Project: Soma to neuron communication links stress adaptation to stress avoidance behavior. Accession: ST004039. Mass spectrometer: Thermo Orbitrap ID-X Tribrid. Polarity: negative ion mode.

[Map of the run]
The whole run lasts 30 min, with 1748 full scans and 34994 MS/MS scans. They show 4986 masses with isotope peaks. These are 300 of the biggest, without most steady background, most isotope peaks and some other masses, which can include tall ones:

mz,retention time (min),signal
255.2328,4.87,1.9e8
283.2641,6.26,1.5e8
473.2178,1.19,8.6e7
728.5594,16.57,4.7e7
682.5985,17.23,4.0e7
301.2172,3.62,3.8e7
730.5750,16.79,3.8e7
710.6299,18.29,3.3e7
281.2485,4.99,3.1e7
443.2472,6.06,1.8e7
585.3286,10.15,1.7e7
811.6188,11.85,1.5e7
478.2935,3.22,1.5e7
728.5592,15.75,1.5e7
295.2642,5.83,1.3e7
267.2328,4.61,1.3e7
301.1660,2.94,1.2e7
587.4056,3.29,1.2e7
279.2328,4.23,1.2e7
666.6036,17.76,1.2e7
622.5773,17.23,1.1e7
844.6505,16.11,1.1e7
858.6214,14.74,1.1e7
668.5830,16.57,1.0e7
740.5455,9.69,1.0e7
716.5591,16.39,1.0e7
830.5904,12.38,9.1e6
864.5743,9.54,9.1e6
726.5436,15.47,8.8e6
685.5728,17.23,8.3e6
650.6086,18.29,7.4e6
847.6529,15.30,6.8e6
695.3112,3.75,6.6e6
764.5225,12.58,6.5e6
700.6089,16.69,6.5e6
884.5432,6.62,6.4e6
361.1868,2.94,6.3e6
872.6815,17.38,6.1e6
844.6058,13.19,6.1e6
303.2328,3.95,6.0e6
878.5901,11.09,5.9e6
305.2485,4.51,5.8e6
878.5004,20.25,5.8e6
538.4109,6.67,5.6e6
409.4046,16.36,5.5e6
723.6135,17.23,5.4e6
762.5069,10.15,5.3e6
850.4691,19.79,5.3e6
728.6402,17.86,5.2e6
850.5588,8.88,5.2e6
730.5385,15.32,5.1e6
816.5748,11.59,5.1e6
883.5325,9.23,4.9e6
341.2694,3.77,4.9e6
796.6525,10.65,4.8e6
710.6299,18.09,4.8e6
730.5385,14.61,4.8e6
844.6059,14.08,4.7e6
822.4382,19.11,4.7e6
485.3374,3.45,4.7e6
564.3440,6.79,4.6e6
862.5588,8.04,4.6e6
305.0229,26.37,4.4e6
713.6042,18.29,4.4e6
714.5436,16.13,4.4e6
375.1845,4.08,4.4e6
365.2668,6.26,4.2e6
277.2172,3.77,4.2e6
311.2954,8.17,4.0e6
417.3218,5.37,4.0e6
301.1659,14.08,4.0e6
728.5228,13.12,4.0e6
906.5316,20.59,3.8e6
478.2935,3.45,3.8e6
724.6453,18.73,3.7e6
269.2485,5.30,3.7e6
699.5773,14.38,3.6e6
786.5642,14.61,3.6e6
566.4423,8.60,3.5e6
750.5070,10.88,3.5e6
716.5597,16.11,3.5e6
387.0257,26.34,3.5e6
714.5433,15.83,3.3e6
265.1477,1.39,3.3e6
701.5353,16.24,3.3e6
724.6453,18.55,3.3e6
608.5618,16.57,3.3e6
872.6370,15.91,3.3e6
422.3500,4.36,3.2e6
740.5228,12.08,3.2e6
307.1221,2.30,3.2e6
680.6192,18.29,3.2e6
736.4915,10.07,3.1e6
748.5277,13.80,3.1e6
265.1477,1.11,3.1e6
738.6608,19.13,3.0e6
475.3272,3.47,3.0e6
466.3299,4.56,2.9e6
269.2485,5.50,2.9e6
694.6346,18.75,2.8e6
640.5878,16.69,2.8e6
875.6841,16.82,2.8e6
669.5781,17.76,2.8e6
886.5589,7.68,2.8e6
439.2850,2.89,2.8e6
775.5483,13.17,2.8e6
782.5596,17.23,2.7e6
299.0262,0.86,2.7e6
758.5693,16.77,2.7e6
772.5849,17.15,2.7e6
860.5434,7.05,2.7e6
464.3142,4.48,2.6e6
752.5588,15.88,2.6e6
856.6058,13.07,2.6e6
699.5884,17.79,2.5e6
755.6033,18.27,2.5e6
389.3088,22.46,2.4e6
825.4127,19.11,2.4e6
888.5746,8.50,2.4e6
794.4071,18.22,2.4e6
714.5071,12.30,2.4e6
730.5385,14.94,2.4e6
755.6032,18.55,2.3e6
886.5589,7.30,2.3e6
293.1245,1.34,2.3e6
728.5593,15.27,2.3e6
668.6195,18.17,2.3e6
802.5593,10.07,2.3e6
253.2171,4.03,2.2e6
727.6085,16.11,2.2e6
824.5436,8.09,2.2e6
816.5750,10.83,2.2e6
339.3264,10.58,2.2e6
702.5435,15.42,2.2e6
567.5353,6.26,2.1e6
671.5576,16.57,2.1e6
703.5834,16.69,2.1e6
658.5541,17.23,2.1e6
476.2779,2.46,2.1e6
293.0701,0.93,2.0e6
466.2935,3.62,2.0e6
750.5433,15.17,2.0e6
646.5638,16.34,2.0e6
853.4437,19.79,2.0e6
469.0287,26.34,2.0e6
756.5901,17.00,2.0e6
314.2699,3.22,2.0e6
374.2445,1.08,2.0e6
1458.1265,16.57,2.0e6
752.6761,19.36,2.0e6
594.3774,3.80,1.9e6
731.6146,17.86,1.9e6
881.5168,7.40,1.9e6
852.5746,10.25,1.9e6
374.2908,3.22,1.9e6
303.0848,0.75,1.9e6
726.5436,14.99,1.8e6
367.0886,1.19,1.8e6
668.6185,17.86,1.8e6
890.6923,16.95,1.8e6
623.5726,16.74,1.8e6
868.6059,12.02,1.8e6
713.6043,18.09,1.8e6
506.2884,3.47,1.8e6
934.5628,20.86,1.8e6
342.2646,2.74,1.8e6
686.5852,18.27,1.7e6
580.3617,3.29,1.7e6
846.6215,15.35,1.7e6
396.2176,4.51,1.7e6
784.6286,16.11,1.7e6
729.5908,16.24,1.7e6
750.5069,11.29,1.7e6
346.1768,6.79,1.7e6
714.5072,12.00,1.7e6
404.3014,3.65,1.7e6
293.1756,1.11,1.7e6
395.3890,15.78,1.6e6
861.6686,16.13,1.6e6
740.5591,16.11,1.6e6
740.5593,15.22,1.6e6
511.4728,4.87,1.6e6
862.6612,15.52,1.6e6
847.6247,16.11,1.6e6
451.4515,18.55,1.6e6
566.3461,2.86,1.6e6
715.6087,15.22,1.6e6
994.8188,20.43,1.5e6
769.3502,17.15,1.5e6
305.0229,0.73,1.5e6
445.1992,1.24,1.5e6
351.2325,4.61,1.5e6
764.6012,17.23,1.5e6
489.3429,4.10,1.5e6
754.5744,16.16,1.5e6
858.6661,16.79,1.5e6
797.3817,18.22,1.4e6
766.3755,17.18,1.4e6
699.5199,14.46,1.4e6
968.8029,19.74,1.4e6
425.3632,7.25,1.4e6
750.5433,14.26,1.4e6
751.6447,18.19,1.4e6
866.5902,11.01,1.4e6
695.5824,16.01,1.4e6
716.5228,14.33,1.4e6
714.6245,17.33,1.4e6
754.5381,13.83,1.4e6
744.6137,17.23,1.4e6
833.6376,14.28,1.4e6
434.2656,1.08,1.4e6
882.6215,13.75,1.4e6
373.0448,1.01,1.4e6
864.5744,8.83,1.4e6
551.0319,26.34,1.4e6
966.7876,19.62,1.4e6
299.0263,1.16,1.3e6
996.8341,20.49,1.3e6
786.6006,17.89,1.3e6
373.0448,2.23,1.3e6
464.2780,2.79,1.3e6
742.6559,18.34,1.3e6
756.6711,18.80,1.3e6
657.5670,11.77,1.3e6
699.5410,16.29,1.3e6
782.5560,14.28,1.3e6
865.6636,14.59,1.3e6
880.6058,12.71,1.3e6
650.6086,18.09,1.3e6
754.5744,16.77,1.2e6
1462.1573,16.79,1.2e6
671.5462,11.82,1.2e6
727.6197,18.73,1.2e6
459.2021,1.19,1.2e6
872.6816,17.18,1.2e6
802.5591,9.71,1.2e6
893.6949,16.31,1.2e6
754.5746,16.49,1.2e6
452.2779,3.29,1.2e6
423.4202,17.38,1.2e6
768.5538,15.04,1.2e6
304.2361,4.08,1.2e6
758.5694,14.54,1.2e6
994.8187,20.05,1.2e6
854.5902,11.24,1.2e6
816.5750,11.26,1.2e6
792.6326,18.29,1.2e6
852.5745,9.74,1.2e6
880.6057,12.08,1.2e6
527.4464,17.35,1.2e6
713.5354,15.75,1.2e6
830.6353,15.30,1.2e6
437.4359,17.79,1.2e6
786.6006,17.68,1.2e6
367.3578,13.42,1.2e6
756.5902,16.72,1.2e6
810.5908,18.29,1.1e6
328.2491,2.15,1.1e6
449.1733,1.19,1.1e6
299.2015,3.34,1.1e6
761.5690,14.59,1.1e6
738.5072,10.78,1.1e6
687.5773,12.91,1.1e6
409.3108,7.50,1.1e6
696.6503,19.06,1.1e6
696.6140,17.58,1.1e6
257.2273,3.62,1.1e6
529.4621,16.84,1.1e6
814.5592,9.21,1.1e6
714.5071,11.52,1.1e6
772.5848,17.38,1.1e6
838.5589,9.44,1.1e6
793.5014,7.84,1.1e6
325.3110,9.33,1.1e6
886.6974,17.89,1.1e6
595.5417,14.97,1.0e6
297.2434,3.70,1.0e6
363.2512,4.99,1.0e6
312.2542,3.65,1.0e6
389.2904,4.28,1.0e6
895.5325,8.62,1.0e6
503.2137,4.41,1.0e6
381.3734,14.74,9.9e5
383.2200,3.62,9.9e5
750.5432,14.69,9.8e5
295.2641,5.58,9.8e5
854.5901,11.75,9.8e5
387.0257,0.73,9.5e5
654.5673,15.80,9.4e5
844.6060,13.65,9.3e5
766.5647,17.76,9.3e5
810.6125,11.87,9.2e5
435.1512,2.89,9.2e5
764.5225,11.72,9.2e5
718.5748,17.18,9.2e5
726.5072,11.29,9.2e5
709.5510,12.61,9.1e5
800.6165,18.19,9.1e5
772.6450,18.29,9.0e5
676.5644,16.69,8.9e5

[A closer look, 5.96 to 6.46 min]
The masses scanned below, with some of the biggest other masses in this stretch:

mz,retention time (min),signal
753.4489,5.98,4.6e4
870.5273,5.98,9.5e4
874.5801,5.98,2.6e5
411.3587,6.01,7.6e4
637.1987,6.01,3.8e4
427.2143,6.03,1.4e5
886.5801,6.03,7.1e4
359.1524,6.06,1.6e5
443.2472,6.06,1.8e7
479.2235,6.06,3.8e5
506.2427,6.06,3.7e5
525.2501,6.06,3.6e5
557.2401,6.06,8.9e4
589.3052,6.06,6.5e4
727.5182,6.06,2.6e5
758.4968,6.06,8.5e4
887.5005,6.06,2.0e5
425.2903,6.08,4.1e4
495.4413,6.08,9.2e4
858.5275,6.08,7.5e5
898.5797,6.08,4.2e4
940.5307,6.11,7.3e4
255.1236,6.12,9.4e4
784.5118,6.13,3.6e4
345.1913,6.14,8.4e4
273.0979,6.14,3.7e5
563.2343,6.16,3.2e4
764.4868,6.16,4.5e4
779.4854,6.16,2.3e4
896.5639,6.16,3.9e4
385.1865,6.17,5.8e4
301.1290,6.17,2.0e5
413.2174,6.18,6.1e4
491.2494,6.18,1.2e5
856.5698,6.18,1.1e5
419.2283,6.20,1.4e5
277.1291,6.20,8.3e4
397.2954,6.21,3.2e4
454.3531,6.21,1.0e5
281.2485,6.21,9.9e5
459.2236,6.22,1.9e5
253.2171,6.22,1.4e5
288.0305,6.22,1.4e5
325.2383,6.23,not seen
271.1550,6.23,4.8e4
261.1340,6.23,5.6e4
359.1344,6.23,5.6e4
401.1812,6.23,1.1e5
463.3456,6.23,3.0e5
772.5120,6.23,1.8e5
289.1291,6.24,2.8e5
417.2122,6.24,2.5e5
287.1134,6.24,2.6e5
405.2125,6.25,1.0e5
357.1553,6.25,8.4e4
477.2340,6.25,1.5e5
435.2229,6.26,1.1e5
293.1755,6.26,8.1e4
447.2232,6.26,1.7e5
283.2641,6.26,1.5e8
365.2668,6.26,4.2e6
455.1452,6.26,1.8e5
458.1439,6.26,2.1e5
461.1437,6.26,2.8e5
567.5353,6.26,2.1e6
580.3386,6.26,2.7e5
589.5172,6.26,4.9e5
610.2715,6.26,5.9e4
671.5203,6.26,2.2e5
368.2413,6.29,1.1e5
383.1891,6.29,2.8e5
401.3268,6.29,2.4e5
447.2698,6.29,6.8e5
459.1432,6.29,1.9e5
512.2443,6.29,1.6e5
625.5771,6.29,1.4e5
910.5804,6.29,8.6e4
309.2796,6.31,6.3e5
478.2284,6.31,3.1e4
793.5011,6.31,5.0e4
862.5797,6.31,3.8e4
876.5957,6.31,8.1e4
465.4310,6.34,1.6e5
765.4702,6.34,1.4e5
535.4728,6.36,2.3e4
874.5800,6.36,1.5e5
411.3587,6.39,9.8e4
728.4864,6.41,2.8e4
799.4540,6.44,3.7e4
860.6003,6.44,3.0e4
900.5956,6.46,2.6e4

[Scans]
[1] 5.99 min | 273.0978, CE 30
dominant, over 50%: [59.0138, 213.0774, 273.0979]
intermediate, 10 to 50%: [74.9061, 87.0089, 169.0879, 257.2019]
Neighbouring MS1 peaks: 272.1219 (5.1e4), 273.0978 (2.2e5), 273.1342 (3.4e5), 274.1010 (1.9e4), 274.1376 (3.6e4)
Ion formula C12H17O7-; adduct and structure open. (p = 0.99).
Peak formulas, by exact mass: 273.0979 = precursor; 213.0774 = C10H13O5- loss of C2H4O2; 169.0879 = C9H13O3-; 87.0089 = C3H3O3-; 59.0138 = C2H3O2-

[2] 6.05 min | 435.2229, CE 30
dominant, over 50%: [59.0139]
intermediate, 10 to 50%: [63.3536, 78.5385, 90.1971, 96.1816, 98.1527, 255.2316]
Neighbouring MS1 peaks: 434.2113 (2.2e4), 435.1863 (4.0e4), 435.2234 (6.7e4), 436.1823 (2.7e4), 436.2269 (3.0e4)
Tentative composition C20H35O10-. This scan alone may not settle the call. Some main peaks are unassigned, so the spectrum may be mixed.

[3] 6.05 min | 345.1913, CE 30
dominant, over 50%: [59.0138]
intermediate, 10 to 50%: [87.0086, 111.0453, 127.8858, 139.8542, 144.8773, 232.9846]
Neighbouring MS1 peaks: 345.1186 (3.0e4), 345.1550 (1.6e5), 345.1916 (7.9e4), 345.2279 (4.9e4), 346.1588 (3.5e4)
Tentative composition C17H29O7-. (p = 0.65) The spectrum may be mixed.
Peak formulas, by exact mass: 111.0453 = C6H7O2-; 87.0086 = C3H3O3-; 59.0138 = C2H3O2-

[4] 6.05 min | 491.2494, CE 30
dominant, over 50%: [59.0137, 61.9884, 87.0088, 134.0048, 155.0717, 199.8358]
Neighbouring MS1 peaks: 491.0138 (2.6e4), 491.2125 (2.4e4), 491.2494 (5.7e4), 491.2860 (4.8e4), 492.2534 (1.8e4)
Tentative composition C23H39O11-. Another ion of the same compound would help confirm this. (p = 0.81) The spectrum may be mixed.
Peak formulas, by exact mass: 155.0717 = C8H11O3-; 87.0088 = C3H3O3-; 59.0137 = C2H3O2-

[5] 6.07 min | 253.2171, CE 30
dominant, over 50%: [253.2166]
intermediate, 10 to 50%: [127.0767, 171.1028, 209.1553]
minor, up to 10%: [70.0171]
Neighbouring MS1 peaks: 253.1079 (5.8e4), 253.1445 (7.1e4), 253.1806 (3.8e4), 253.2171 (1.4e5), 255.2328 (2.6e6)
C16H29O2-; most likely C16H30O2 as [M-H]-. No structure assigned. (p = 0.73) The spectrum may be mixed.
Peak formulas, by exact mass: 253.2166 = precursor; 209.1553 = C13H21O2- loss of C3H8; 127.0767 = C7H11O2-

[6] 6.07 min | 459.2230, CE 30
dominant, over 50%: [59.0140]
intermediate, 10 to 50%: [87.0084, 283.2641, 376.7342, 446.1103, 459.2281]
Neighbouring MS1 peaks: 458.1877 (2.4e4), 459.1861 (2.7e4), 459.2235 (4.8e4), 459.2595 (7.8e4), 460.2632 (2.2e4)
Tentative composition C22H35O10-. This scan alone may not settle the call. (p = 0.74) The spectrum may be mixed.
Peak formulas, by exact mass: 459.2281 = precursor; 87.0084 = C3H3O3-; 59.0140 = C2H3O2-

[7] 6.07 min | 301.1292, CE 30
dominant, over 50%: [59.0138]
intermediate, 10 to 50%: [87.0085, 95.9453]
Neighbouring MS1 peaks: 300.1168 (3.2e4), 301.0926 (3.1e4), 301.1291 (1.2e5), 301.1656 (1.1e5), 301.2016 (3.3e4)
Tentative composition C14H21O7-. (p = 0.68) The spectrum may be mixed.
Peak formulas, by exact mass: 87.0085 = C3H3O3-; 59.0138 = C2H3O2-

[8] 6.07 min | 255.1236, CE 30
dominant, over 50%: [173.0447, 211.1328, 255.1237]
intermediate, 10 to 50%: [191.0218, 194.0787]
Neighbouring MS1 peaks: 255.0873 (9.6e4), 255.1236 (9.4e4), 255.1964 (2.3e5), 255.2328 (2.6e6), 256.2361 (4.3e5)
Tentative composition C13H19O5-. This scan alone may not settle the call. The spectrum may be mixed.

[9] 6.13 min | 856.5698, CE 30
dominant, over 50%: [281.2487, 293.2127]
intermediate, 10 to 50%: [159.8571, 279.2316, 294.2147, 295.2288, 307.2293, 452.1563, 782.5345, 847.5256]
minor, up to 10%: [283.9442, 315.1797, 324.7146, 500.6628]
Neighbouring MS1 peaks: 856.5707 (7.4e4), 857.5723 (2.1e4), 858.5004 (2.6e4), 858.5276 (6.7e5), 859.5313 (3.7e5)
[M+CH3COO]- of PC 36:4;O, C44H80NO9P. (p = 0.92).
Peak formulas, by exact mass: 782.5345 = C43H77NO9P- loss of C3H6O2; 295.2288 = C18H31O3-; 293.2127 = C18H29O3-; 283.9442 = C5H3NO11P-; 281.2487 = C18H33O2-

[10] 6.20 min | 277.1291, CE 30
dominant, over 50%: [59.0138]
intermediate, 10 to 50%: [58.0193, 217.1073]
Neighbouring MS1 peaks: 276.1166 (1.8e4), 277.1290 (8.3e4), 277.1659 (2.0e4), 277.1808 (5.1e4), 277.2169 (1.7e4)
Ion formula C12H21O7-; adduct and structure open. (p = 0.94).
Peak formulas, by exact mass: 217.1073 = C10H17O5- loss of C2H4O2; 59.0138 = C2H3O2-

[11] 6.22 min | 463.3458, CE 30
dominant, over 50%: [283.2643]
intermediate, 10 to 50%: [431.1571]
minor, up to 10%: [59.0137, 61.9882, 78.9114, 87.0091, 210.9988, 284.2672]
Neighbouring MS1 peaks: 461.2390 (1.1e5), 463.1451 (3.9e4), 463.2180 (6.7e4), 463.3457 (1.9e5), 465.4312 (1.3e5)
Candidate ion formulas, none certain: C25H51O5S- 0.21.

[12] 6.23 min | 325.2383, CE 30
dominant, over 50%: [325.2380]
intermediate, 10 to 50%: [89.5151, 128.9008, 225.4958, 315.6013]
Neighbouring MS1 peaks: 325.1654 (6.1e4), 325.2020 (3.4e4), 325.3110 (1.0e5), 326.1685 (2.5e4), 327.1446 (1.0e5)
Tentative composition C19H33O4-. Another ion of the same compound would help confirm this.

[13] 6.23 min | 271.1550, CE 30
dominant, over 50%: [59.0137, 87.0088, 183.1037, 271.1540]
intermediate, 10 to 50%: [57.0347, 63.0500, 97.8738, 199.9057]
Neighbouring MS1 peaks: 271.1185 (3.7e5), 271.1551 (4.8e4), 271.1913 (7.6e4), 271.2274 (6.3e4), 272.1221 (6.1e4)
Ion formula C14H23O5-; adduct and structure open. This scan alone may not settle the call. (p = 0.95) The spectrum may be mixed.
Peak formulas, by exact mass: 271.1540 = precursor; 87.0088 = C3H3O3-; 59.0137 = C2H3O2-; 57.0347 = C3H5O-

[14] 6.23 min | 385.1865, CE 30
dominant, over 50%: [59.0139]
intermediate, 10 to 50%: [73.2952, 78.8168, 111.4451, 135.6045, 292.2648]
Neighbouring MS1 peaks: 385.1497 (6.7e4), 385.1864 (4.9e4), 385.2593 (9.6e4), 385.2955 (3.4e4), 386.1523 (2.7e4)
Tentative composition C19H29O8-. This scan alone may not settle the call. Some main peaks are unassigned, so the spectrum may be mixed. The spectrum may be mixed.

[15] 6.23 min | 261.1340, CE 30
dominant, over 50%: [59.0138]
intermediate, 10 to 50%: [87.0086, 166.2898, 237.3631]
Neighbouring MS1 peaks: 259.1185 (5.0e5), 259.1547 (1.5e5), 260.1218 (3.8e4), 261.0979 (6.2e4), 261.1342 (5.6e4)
C12H21O6-; most likely C12H22O6 as [M-H]-. No structure assigned. (p = 0.85) The spectrum may be mixed.
Peak formulas, by exact mass: 87.0086 = C3H3O3-; 59.0138 = C2H3O2-

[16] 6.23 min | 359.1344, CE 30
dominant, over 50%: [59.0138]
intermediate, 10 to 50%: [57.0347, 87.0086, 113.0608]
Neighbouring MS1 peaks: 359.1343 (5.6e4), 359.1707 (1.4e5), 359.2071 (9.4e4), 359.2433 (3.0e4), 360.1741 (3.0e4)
Tentative composition C16H23O9-. (p = 0.83) The spectrum may be mixed.
Peak formulas, by exact mass: 113.0608 = C6H9O2-; 87.0086 = C3H3O3-; 59.0138 = C2H3O2-; 57.0347 = C3H5O-

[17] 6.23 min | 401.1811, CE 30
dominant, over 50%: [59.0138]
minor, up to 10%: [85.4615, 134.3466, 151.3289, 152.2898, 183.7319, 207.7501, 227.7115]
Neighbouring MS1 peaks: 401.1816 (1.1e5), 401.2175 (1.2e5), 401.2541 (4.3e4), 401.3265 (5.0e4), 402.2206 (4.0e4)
Tentative composition C19H29O9-. This scan alone may not settle the call. (p = 0.89) The spectrum may be mixed.
Peak formulas, by exact mass: 59.0138 = C2H3O2-

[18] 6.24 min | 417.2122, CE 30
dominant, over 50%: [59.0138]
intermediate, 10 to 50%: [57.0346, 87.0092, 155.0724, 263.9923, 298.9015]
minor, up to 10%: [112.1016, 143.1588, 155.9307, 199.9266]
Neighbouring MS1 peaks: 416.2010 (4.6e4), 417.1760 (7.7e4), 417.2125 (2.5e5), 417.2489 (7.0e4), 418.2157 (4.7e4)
Ion formula C20H33O9-; adduct and structure open. This scan alone may not settle the call. (p = 0.94).
Peak formulas, by exact mass: 87.0092 = C3H3O3-; 59.0138 = C2H3O2-; 57.0346 = C3H5O-

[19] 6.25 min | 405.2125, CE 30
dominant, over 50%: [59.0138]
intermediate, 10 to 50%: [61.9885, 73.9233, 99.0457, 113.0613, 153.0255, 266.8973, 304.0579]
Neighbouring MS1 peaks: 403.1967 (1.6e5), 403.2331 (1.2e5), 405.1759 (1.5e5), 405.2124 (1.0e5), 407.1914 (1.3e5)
Tentative composition C19H33O9-. (p = 0.56) The spectrum may be mixed.
Peak formulas, by exact mass: 113.0613 = C6H9O2-; 99.0457 = C5H7O2-; 59.0138 = C2H3O2-

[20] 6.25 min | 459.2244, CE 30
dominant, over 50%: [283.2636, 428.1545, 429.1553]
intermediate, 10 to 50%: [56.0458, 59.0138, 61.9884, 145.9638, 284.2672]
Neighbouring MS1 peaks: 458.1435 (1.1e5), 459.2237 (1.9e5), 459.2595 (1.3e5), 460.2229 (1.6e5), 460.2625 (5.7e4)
Tentative composition C22H35O10-. This scan alone may not settle the call. Some main peaks are unassigned, so the spectrum may be mixed.

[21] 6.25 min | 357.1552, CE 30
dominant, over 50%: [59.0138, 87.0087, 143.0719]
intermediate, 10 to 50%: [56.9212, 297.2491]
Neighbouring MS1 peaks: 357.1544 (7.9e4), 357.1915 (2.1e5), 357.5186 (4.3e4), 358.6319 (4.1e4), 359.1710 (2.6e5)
Tentative composition C17H25O8-. (p = 0.85) The spectrum may be mixed.
Peak formulas, by exact mass: 143.0719 = C7H11O3-; 87.0087 = C3H3O3-; 59.0138 = C2H3O2-

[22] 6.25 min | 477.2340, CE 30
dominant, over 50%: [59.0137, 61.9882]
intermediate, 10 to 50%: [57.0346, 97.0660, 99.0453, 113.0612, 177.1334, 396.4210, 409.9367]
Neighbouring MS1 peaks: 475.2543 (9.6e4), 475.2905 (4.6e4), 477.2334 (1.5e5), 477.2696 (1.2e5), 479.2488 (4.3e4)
Tentative composition C22H37O11-. (p = 0.86).
Peak formulas, by exact mass: 113.0612 = C6H9O2-; 99.0453 = C5H7O2-; 97.0660 = C6H9O-; 59.0137 = C2H3O2-; 57.0346 = C3H5O-

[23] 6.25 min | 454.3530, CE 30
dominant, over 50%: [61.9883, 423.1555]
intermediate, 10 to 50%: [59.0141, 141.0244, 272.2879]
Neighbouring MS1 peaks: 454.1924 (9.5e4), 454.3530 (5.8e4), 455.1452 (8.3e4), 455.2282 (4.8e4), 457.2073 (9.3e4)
Tentative composition C26H48NO5-. This scan alone may not settle the call. Some main peaks are unassigned, so the spectrum may be mixed. The spectrum may be mixed.

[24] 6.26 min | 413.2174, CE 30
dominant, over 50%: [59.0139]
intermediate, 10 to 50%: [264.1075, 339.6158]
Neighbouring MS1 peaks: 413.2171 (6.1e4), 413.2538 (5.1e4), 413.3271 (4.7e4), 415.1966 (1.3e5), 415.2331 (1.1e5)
C21H33O8-; most likely C20H32O6 as [M+HCOO]-. No structure assigned. This scan alone may not settle the call. (p = 0.70) The spectrum may be mixed.
Candidates for C20H32O6 [M+HCOO]-, with the chance of each: Platenolide A, CCC1CC(C)C(=O)C=CC=CCC(C)OC(=O)CC(O)C(OC)C1O (21%); something else (79%)
Peak formulas, by exact mass: 59.0139 = C2H3O2-

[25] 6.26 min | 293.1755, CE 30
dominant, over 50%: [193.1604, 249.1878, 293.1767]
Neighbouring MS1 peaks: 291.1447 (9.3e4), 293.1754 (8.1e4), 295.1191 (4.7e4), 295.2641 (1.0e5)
C17H25O4-; most likely C17H26O4 as [M-H]-. No structure assigned. This scan alone may not settle the call. (p = 0.78).
Peak formulas, by exact mass: 293.1767 = precursor; 193.1604 = C13H21O-

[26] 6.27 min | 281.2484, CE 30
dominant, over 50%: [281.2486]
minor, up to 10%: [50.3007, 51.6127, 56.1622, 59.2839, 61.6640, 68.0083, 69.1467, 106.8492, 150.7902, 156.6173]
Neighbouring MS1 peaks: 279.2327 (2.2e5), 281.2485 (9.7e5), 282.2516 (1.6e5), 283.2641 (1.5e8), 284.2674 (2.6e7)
Tentative composition C18H33O2-. This scan alone may not settle the call.

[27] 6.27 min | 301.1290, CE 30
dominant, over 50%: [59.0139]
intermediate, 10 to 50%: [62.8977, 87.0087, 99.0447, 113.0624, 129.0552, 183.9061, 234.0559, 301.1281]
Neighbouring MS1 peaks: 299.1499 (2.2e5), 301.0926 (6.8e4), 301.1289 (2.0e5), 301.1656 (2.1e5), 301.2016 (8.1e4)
Tentative composition C14H21O7-. (p = 0.87) The spectrum may be mixed.
Peak formulas, by exact mass: 301.1281 = precursor; 129.0552 = C6H9O3-; 99.0447 = C5H7O2-; 87.0087 = C3H3O3-; 59.0139 = C2H3O2-

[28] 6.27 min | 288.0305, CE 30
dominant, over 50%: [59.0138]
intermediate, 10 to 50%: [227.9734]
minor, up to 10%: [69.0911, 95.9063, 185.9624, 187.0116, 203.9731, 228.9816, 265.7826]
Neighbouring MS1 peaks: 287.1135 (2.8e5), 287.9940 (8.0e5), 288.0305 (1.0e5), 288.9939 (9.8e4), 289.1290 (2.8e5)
Candidate ion formulas, none certain: C11H12Cl2N3O2- 0.65. The first would be C11H13Cl2N3O2 as [M-H]-. If C11H12Cl2N3O2-: peaks explained: 227.9734 C8H4Cl2N3O-, 203.9731 C6H4Cl2N3O-, 185.9624 C6H2Cl2N3-, 59.0138 C2H3O2-. The spectrum may be mixed.

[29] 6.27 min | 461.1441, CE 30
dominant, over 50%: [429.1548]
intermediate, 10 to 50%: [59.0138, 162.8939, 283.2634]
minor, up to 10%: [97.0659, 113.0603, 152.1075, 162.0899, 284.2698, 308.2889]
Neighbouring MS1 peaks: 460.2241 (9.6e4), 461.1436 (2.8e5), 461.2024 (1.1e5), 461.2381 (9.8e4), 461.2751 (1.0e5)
Candidate ion formulas, none certain: C23H25O10- 0.82. The first would be C23H26O10 as [M-H]-. If C23H25O10-: peaks explained: 113.0603 C6H9O2-, 97.0659 C6H9O-, 59.0138 C2H3O2-. The spectrum may be mixed.

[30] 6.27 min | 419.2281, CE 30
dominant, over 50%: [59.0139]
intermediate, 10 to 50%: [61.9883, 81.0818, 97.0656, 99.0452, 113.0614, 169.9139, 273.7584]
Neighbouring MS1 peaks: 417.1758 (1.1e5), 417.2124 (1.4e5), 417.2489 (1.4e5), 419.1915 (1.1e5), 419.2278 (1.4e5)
Ion formula C20H35O9-; adduct and structure open. This scan alone may not settle the call. (p = 0.92).
Peak formulas, by exact mass: 113.0614 = C6H9O2-; 99.0452 = C5H7O2-; 97.0656 = C6H9O-; 59.0139 = C2H3O2-

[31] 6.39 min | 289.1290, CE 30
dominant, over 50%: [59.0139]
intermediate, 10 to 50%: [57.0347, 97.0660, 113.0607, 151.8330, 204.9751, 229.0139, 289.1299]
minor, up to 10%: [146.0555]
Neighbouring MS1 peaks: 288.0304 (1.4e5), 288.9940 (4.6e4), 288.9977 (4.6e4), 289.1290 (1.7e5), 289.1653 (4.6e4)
Tentative composition C13H21O7-. (p = 0.80) The spectrum may be mixed.
Peak formulas, by exact mass: 289.1299 = precursor; 113.0607 = C6H9O2-; 97.0660 = C6H9O-; 59.0139 = C2H3O2-; 57.0347 = C3H5O-

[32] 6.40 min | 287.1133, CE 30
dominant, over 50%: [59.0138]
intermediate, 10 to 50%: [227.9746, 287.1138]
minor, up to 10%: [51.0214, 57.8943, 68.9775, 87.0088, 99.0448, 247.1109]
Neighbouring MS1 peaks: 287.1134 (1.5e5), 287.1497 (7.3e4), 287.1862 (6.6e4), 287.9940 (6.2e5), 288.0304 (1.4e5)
Tentative composition C13H19O7-. (p = 0.56) The spectrum may be mixed.
Peak formulas, by exact mass: 287.1138 = precursor; 99.0448 = C5H7O2-; 87.0088 = C3H3O3-; 59.0138 = C2H3O2-

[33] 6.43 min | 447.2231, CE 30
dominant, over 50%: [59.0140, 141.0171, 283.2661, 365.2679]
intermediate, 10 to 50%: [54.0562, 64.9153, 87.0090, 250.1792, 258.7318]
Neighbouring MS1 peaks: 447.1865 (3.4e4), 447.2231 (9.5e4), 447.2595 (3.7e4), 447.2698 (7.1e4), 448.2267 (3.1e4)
Tentative composition C21H35O10-. This scan alone may not settle the call. Some main peaks are unassigned, so the spectrum may be mixed. The spectrum may be mixed.

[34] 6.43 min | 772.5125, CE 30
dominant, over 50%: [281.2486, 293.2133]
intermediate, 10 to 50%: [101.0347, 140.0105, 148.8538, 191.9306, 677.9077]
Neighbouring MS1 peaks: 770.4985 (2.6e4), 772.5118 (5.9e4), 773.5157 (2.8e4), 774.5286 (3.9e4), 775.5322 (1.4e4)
C41H75NO10P-; most likely C41H76NO10P as [M-H]-. No structure assigned. (p = 0.77). Likely class: Glycerophospholipids. This scan alone may not settle the call.
Peak formulas, by exact mass: 281.2486 = C18H33O2-; 140.0105 = C6H4O4-•

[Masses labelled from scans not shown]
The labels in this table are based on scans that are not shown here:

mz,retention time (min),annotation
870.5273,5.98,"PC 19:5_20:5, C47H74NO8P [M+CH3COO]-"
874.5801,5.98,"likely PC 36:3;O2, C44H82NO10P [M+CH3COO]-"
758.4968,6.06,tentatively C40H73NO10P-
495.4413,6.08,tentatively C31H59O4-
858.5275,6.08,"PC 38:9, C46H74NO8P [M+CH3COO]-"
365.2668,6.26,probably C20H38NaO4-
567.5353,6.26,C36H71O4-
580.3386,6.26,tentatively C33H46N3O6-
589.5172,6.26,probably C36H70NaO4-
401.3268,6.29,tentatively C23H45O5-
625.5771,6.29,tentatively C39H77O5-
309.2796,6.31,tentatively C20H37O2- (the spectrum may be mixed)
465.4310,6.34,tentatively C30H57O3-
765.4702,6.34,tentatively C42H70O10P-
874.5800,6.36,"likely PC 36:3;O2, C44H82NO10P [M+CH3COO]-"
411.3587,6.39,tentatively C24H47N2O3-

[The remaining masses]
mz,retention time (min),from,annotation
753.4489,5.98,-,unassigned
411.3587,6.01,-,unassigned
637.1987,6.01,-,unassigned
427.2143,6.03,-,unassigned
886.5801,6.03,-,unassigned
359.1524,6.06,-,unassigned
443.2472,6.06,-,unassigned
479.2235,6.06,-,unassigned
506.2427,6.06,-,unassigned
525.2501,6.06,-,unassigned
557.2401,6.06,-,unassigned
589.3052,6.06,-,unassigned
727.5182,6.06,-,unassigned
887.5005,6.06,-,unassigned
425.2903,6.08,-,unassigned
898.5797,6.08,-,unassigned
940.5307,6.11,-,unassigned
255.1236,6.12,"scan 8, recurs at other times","tentatively C13H19O5- (the spectrum may be mixed) (perhaps background, or a peak's tail)"
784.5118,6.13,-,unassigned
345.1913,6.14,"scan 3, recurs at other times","tentatively C17H29O7- (the spectrum may be mixed) (perhaps background, or a peak's tail)"
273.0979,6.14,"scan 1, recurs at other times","C12H17O7- (perhaps background, or a peak's tail)"
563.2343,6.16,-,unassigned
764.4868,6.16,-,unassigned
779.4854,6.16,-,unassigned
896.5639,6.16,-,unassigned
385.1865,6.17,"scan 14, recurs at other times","tentatively C19H29O8- (the spectrum may be mixed) (perhaps background, or a peak's tail)"
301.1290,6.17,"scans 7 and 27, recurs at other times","tentatively C14H21O7- (the spectrum may be mixed) (perhaps background, or a peak's tail)"
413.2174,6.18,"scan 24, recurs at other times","probably C20H32O6 [M+HCOO]- (the spectrum may be mixed) (perhaps background, or a peak's tail)"
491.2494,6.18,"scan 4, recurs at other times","tentatively C23H39O11- (the spectrum may be mixed) (perhaps background, or a peak's tail)"
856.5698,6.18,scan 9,"PC 36:4;O, C44H80NO9P [M+CH3COO]-"
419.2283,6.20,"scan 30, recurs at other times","probably C20H35O9- (perhaps background, or a peak's tail)"
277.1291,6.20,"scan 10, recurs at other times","C12H21O7- (perhaps background, or a peak's tail)"
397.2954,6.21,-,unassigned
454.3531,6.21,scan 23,tentatively C26H48NO5- (the spectrum may be mixed)
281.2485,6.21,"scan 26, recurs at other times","tentatively C18H33O2- (perhaps background, or a peak's tail)"
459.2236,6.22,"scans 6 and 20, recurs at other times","tentatively C22H35O10- (the spectrum may be mixed) (perhaps background, or a peak's tail)"
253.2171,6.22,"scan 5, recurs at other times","probably C16H30O2 [M-H]- (the spectrum may be mixed) (perhaps background, or a peak's tail)"
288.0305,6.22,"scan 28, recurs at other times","unassigned (perhaps background, or a peak's tail)"
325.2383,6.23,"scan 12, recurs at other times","tentatively C19H33O4- (not in the survey scan, so doubtful) (perhaps background, or a peak's tail)"
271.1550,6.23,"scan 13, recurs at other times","probably C14H23O5- (the spectrum may be mixed) (perhaps background, or a peak's tail)"
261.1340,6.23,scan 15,probably C12H22O6 [M-H]- (the spectrum may be mixed)
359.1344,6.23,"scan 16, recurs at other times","tentatively C16H23O9- (the spectrum may be mixed) (perhaps background, or a peak's tail)"
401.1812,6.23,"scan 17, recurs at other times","tentatively C19H29O9- (the spectrum may be mixed) (perhaps background, or a peak's tail)"
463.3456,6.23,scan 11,unassigned
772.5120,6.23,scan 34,probably C41H76NO10P [M-H]-
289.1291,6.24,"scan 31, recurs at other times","tentatively C13H21O7- (the spectrum may be mixed) (perhaps background, or a peak's tail)"
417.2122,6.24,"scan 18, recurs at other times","probably C20H33O9- (perhaps background, or a peak's tail)"
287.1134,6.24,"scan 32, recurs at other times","tentatively C13H19O7- (the spectrum may be mixed) (perhaps background, or a peak's tail)"
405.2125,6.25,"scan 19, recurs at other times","tentatively C19H33O9- (the spectrum may be mixed) (perhaps background, or a peak's tail)"
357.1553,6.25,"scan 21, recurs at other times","tentatively C17H25O8- (the spectrum may be mixed) (perhaps background, or a peak's tail)"
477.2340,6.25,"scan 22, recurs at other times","tentatively C22H37O11- (perhaps background, or a peak's tail)"
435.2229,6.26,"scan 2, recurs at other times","tentatively C20H35O10- (the spectrum may be mixed) (perhaps background, or a peak's tail)"
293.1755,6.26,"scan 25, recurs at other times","probably C17H26O4 [M-H]- (perhaps background, or a peak's tail)"
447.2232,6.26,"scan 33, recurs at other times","tentatively C21H35O10- (the spectrum may be mixed) (perhaps background, or a peak's tail)"
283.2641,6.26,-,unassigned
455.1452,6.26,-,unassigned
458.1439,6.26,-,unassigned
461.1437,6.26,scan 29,unassigned
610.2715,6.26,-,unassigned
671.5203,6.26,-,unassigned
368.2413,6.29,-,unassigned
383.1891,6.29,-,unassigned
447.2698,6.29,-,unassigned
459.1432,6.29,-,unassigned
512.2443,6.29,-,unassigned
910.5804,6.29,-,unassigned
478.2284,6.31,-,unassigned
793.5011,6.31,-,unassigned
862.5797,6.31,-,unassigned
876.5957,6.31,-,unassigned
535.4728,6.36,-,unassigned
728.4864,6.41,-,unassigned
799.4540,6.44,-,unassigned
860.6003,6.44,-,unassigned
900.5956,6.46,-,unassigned